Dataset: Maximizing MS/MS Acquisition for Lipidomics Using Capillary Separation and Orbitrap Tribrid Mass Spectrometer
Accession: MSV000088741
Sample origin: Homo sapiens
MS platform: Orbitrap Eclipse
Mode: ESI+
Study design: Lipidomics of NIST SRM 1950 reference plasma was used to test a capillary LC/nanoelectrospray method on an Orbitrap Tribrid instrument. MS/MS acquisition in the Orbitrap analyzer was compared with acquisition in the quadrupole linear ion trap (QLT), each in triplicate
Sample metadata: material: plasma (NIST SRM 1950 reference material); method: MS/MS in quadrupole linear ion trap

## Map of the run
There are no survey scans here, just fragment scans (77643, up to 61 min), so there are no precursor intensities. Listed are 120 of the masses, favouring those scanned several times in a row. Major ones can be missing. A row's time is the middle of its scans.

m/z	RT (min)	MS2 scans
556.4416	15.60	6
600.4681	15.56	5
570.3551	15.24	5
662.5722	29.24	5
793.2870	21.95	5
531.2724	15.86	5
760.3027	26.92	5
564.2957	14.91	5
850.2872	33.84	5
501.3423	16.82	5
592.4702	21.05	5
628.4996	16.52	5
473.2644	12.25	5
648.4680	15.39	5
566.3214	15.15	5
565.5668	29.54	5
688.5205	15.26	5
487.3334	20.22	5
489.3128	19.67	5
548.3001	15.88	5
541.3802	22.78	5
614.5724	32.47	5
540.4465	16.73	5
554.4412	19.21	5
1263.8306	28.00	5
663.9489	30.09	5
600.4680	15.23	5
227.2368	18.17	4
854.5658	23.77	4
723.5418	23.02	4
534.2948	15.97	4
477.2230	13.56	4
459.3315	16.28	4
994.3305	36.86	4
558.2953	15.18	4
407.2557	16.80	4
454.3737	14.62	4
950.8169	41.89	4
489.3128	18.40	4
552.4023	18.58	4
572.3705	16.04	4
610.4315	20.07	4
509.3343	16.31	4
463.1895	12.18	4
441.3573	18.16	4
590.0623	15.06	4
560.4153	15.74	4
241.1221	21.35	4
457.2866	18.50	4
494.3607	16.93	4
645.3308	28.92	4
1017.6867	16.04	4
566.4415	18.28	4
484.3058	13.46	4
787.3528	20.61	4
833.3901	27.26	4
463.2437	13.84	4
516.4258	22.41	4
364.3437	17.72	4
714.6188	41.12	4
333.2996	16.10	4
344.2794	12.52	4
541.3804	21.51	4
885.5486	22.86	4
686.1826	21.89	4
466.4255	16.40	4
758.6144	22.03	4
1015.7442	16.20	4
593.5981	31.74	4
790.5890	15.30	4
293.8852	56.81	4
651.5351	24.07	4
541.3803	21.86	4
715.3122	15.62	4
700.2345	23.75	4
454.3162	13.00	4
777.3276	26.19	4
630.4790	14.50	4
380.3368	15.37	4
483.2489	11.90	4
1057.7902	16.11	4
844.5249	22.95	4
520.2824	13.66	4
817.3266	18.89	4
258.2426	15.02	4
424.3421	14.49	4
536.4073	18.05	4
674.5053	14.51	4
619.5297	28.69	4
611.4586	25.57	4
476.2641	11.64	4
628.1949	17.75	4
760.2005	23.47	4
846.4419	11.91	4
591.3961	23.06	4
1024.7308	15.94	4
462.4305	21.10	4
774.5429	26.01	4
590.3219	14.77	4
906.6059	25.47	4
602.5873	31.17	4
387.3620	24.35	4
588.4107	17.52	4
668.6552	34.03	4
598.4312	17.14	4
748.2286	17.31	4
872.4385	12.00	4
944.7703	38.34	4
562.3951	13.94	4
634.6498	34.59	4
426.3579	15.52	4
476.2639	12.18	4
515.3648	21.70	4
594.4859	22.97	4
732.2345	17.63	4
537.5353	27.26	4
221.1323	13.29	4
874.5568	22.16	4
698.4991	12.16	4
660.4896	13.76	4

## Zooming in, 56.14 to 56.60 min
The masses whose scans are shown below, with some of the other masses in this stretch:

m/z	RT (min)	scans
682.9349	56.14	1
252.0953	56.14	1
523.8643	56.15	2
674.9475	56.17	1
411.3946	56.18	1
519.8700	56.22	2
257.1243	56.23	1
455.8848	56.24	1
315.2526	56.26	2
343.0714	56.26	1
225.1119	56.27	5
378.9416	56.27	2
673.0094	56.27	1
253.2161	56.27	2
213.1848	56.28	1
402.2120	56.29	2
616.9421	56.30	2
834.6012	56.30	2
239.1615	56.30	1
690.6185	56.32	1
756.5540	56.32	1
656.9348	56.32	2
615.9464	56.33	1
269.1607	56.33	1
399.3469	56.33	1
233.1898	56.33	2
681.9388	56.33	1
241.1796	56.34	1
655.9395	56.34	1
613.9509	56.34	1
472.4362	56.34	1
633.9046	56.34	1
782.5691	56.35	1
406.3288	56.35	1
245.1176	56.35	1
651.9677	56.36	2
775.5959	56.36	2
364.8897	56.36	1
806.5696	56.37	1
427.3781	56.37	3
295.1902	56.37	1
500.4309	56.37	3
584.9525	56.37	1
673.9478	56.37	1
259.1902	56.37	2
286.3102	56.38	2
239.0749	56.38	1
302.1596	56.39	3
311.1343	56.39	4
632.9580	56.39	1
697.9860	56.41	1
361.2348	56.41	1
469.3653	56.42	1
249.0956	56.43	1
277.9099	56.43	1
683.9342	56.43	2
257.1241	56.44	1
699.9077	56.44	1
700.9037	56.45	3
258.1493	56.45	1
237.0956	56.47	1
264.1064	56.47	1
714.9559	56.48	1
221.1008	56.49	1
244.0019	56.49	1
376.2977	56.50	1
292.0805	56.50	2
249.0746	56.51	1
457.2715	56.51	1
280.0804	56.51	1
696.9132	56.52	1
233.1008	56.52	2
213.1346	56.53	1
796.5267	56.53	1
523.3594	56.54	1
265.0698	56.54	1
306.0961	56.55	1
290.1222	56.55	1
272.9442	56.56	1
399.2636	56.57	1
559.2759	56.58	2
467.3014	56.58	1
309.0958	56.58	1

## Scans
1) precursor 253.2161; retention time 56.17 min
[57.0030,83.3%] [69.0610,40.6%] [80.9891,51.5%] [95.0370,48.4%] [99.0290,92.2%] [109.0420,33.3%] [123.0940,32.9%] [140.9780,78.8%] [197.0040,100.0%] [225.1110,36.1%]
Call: Not annotated.

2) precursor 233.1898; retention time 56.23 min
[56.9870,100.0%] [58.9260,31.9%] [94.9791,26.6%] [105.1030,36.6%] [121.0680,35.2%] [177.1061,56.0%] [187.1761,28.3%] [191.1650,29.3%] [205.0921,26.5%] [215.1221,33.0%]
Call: Ion formula probably C16H25O+. Much of the strong signal is not assigned to this ion.

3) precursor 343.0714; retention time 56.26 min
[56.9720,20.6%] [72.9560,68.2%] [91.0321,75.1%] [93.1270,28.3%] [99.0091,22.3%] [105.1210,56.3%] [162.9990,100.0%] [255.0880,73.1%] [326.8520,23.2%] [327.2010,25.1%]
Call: No confident match or formula.

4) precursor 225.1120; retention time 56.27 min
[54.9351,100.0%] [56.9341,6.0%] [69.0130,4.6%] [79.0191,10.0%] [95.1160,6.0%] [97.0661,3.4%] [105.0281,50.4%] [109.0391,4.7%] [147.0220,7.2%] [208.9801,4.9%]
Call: Ion formula C12H17O4+; adduct and structure open. This scan alone may not settle the call.

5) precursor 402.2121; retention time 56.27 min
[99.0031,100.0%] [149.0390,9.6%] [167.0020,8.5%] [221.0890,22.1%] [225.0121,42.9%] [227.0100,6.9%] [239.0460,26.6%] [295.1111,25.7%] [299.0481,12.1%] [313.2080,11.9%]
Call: Likely siloxane background ion. This scan alone may not settle the call. (p = 0.93)

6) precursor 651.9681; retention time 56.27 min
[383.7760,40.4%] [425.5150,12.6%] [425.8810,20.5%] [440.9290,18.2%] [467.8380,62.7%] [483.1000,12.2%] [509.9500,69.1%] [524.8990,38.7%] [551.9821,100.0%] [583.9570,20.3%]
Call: Likely inorganic or metal-containing ion. (p = 0.65)

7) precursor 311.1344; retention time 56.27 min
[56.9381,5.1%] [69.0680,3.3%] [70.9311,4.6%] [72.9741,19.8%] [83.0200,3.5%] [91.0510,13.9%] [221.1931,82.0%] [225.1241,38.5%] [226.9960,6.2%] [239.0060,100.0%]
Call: Likely siloxane background ion. This scan alone may not settle the call. (p = 0.93)

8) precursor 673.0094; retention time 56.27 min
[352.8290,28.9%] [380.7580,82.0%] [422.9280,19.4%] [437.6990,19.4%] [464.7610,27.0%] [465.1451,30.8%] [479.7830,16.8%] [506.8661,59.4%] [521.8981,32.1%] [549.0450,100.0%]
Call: Likely inorganic or metal-containing ion. (p = 0.65)

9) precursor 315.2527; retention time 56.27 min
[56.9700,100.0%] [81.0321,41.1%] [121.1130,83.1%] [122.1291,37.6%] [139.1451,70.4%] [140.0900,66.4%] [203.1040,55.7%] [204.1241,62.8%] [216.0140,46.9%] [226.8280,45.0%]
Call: Ion formula probably C18H35O4+. Much of the strong signal is not assigned to this ion.

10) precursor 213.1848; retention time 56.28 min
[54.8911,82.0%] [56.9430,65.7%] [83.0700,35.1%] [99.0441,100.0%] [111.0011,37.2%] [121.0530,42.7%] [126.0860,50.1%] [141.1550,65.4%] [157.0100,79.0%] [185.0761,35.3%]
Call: Ion formula probably C13H25O2+. Much of the strong signal is not assigned to this ion.

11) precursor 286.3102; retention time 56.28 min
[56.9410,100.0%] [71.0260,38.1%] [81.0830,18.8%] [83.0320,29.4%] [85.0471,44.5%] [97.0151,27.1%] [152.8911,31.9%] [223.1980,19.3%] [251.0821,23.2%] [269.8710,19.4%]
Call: Ion formula probably C18H40NO+. Much of the strong signal is not assigned to this ion.

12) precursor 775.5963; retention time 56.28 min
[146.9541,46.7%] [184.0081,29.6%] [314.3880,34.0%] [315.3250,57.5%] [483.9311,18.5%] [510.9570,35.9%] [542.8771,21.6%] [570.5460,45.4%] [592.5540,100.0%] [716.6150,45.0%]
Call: Probably PC 34:2, C42H80NO8P, as [M+NH4]+.

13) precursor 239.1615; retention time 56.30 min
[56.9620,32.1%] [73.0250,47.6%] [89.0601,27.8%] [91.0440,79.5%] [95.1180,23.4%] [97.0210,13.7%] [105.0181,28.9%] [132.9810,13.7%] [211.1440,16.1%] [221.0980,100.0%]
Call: Not annotated.

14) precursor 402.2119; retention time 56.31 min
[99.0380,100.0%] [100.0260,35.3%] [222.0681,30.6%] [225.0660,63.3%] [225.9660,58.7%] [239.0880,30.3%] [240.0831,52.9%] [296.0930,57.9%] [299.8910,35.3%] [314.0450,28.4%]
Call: Likely siloxane background ion. This scan alone may not settle the call. (p = 0.93)

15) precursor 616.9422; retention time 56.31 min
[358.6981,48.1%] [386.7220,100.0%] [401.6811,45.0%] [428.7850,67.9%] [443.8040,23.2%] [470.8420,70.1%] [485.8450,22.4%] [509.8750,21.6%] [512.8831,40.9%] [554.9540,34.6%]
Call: Likely inorganic or metal-containing ion. (p = 0.65)

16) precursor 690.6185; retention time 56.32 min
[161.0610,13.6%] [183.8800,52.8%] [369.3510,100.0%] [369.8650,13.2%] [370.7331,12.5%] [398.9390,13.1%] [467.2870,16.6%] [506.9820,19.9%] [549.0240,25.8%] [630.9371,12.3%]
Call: cholesteryl ester; CE 20:4; C47H76O2; [M+NH4]+. The chain is known only by its carbons and double bonds.
Assigned peaks: 369.3510 C27H45+

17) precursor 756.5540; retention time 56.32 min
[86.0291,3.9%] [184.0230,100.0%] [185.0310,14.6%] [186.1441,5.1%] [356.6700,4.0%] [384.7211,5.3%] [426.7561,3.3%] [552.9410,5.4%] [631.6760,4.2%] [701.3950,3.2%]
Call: Tentatively the lipid PC 34:3 (C42H78NO8P, [M+H]+). (p = 0.57).
Assigned peaks: 184.0230 C7H6NO5+ | 185.0310 C7H7NO5+•

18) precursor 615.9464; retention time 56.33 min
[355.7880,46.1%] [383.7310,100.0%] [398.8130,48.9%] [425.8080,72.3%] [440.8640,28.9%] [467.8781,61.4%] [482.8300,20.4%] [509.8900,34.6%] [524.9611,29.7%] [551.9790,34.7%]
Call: Likely inorganic or metal-containing ion. (p = 0.65)

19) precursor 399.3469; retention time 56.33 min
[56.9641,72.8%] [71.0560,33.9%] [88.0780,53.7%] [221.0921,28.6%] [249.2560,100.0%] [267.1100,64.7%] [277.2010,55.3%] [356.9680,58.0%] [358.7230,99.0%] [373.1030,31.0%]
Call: Ion formula probably C24H47O4+. Much of the strong signal is not assigned to this ion.

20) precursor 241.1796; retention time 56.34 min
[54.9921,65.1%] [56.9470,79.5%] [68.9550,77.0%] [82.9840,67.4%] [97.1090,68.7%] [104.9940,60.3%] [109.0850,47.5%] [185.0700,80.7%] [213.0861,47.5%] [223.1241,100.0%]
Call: No confident match or formula.

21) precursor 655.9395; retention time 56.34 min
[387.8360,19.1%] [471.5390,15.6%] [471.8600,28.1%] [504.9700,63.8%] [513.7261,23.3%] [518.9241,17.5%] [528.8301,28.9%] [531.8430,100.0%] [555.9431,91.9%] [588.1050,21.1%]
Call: Likely inorganic or metal-containing ion. (p = 0.65)

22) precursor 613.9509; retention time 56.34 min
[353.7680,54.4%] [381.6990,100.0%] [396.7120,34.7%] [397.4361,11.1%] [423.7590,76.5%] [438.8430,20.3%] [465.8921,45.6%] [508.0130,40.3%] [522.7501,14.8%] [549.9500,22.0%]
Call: Likely inorganic or metal-containing ion. (p = 0.65)

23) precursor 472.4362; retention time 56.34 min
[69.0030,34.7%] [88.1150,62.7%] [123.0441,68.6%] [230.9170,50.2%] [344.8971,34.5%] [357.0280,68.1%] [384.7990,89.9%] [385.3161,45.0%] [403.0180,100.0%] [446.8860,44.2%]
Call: Ion formula probably C28H58NO4+. Much of the strong signal is not assigned to this ion.

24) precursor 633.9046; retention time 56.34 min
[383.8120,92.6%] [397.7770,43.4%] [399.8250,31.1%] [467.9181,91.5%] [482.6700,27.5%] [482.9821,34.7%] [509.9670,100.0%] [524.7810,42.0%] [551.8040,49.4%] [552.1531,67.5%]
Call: Likely inorganic or metal-containing ion. (p = 0.65)

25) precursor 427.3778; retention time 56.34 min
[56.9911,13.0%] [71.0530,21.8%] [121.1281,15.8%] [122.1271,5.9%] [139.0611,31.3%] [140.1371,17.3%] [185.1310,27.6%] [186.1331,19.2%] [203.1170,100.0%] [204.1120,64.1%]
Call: Ion formula probably C26H51O4+. This scan alone may not settle the call. Much of the strong signal is not assigned to this ion.

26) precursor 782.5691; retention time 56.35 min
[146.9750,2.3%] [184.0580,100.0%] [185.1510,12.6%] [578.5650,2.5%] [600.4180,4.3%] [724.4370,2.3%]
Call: Ion formula probably C44H81NO8P+.

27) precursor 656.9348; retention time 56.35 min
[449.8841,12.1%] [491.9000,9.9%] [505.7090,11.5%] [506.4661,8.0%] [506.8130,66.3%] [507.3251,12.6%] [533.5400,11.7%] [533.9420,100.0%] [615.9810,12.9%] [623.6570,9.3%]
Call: Likely inorganic or metal-containing ion. (p = 0.65)

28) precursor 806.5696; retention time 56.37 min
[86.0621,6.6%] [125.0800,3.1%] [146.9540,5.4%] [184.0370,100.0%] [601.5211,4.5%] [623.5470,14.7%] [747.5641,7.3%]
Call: Ion formula probably C46H81NO8P+. (p = 0.69).
Assigned peaks: 184.0370 C4H11NO5P+ | 747.5641 C45H80O6P+ (CHNO2 lost)

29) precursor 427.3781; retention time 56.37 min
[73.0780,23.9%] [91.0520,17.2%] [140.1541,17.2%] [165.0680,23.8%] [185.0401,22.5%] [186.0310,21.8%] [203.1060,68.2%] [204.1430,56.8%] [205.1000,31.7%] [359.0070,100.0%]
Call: Ion formula probably C26H51O4+. This scan alone may not settle the call. Much of the strong signal is not assigned to this ion.

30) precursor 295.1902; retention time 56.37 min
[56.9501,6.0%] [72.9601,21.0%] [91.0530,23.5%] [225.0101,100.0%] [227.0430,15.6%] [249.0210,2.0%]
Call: Likely siloxane background ion. This scan alone may not settle the call. (p = 0.93)

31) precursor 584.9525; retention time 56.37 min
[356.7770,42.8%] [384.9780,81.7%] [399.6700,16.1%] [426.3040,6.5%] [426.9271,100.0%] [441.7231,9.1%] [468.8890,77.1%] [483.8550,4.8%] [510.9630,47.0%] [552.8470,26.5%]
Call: Likely inorganic or metal-containing ion. (p = 0.65)

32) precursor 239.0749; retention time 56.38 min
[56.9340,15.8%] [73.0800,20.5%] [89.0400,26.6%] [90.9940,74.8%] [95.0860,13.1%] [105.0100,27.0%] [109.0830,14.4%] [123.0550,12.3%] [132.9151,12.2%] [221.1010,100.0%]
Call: No annotation.

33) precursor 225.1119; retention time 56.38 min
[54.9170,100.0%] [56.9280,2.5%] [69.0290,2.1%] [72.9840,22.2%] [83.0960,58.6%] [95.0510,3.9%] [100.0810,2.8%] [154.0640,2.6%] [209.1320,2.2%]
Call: Ion formula C12H17O4+; adduct and structure open. This scan alone may not settle the call. Much of the strong signal is not assigned to this ion.

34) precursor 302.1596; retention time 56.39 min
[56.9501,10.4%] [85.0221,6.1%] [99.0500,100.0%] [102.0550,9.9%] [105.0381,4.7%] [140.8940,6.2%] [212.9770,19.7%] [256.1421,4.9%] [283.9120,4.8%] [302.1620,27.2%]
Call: Ion formula C14H24NO6+; adduct and structure open. This scan alone may not settle the call. Much of the strong signal is not assigned to this ion.

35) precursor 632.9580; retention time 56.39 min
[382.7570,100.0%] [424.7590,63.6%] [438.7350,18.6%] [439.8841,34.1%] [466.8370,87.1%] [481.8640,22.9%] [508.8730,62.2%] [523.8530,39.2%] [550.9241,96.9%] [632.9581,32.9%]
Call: Likely inorganic or metal-containing ion. (p = 0.65)

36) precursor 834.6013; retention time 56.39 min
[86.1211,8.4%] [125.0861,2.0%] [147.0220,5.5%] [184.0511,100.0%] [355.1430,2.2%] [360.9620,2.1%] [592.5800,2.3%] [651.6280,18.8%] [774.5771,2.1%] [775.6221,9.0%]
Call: Probably PC 40:6, C48H84NO8P, as [M+H]+. This scan alone may not settle the call. (p = 0.89)

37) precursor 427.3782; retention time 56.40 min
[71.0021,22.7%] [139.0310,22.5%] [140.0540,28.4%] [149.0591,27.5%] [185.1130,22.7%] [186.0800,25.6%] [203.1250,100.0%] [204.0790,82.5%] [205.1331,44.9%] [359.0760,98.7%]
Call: Ion formula probably C26H51O4+. Much of the strong signal is not assigned to this ion.

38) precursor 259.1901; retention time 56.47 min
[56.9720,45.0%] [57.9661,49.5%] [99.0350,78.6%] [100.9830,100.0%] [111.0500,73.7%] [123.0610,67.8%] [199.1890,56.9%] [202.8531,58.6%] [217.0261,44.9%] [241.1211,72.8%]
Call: Not annotated.

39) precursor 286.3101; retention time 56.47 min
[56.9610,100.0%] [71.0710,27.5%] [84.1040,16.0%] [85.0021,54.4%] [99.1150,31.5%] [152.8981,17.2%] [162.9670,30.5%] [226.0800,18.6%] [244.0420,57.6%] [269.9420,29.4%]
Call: Unknown.

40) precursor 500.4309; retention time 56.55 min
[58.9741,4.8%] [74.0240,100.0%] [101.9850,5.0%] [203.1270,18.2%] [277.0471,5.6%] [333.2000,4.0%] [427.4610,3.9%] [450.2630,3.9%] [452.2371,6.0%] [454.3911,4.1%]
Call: Candidate ion formulas, none certain: C29H58NO5+, score 0.25.

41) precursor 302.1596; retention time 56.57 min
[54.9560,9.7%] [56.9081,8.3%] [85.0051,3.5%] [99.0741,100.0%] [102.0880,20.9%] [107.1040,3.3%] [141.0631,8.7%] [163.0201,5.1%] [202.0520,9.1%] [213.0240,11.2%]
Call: Ion formula C14H24NO6+; adduct and structure open. This scan alone may not settle the call. Much of the strong signal is not assigned to this ion.

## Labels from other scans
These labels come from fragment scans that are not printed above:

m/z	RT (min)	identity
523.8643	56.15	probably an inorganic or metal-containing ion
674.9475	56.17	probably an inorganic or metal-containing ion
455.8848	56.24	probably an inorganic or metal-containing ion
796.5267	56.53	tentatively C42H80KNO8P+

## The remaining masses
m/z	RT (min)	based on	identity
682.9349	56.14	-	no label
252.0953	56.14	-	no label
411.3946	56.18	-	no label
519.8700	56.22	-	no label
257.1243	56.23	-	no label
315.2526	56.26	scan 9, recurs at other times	tentatively C18H35O4+ (the spectrum may be mixed) (perhaps background, or a peak's tail)
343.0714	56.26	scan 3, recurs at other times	no label (perhaps background, or a peak's tail)
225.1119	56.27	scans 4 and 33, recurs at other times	probably C12H17O4+ (perhaps background, or a peak's tail)
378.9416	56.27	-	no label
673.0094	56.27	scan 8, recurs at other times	probably an inorganic or metal-containing ion (perhaps background, or a peak's tail)
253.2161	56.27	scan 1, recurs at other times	no label (perhaps background, or a peak's tail)
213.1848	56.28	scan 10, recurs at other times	tentatively C13H25O2+ (the spectrum may be mixed) (perhaps background, or a peak's tail)
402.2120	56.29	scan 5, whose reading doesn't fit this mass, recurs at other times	no label (perhaps background, or a peak's tail)
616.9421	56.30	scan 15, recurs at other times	probably an inorganic or metal-containing ion (perhaps background, or a peak's tail)
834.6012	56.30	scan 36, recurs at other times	likely PC 40:6, C48H84NO8P [M+H]+ (perhaps background, or a peak's tail)
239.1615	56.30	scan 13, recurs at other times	no label (perhaps background, or a peak's tail)
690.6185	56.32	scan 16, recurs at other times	CE 20:4, C47H76O2 [M+NH4]+ (perhaps background, or a peak's tail)
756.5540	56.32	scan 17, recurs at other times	tentatively PC 34:3, C42H78NO8P [M+H]+ (perhaps background, or a peak's tail)
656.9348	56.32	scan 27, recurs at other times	probably an inorganic or metal-containing ion (perhaps background, or a peak's tail)
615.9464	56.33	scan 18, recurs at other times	probably an inorganic or metal-containing ion (perhaps background, or a peak's tail)
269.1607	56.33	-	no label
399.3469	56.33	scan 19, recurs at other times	tentatively C24H47O4+ (the spectrum may be mixed) (perhaps background, or a peak's tail)
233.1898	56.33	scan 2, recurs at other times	tentatively C16H25O+ (the spectrum may be mixed) (perhaps background, or a peak's tail)
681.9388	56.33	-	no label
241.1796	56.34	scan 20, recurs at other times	no label (perhaps background, or a peak's tail)
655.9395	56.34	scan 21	probably an inorganic or metal-containing ion
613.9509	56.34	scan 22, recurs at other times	probably an inorganic or metal-containing ion (perhaps background, or a peak's tail)
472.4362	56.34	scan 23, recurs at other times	tentatively C28H58NO4+ (the spectrum may be mixed) (perhaps background, or a peak's tail)
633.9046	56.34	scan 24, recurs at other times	probably an inorganic or metal-containing ion (perhaps background, or a peak's tail)
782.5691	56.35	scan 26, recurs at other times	tentatively C44H81NO8P+ (perhaps background, or a peak's tail)
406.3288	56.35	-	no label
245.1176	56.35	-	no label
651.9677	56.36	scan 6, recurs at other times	probably an inorganic or metal-containing ion (perhaps background, or a peak's tail)
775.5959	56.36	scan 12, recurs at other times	likely PC 34:2, C42H80NO8P [M+NH4]+ (perhaps background, or a peak's tail)
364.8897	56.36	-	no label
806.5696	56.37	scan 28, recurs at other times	tentatively C46H81NO8P+ (perhaps background, or a peak's tail)
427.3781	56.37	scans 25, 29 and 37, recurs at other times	tentatively C26H51O4+ (the spectrum may be mixed) (perhaps background, or a peak's tail)
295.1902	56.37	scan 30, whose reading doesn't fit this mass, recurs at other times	no label (perhaps background, or a peak's tail)
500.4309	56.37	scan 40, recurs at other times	no label (perhaps background, or a peak's tail)
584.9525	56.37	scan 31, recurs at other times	probably an inorganic or metal-containing ion (perhaps background, or a peak's tail)
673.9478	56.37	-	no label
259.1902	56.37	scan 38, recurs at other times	no label (perhaps background, or a peak's tail)
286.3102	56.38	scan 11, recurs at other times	tentatively C18H40NO+ (the spectrum may be mixed) (perhaps background, or a peak's tail)
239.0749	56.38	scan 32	no label
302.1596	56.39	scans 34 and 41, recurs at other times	probably C14H24NO6+ (the spectrum may be mixed) (perhaps background, or a peak's tail)
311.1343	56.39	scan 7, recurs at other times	probably a siloxane background ion (perhaps background, or a peak's tail)
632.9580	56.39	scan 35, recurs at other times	probably an inorganic or metal-containing ion (perhaps background, or a peak's tail)
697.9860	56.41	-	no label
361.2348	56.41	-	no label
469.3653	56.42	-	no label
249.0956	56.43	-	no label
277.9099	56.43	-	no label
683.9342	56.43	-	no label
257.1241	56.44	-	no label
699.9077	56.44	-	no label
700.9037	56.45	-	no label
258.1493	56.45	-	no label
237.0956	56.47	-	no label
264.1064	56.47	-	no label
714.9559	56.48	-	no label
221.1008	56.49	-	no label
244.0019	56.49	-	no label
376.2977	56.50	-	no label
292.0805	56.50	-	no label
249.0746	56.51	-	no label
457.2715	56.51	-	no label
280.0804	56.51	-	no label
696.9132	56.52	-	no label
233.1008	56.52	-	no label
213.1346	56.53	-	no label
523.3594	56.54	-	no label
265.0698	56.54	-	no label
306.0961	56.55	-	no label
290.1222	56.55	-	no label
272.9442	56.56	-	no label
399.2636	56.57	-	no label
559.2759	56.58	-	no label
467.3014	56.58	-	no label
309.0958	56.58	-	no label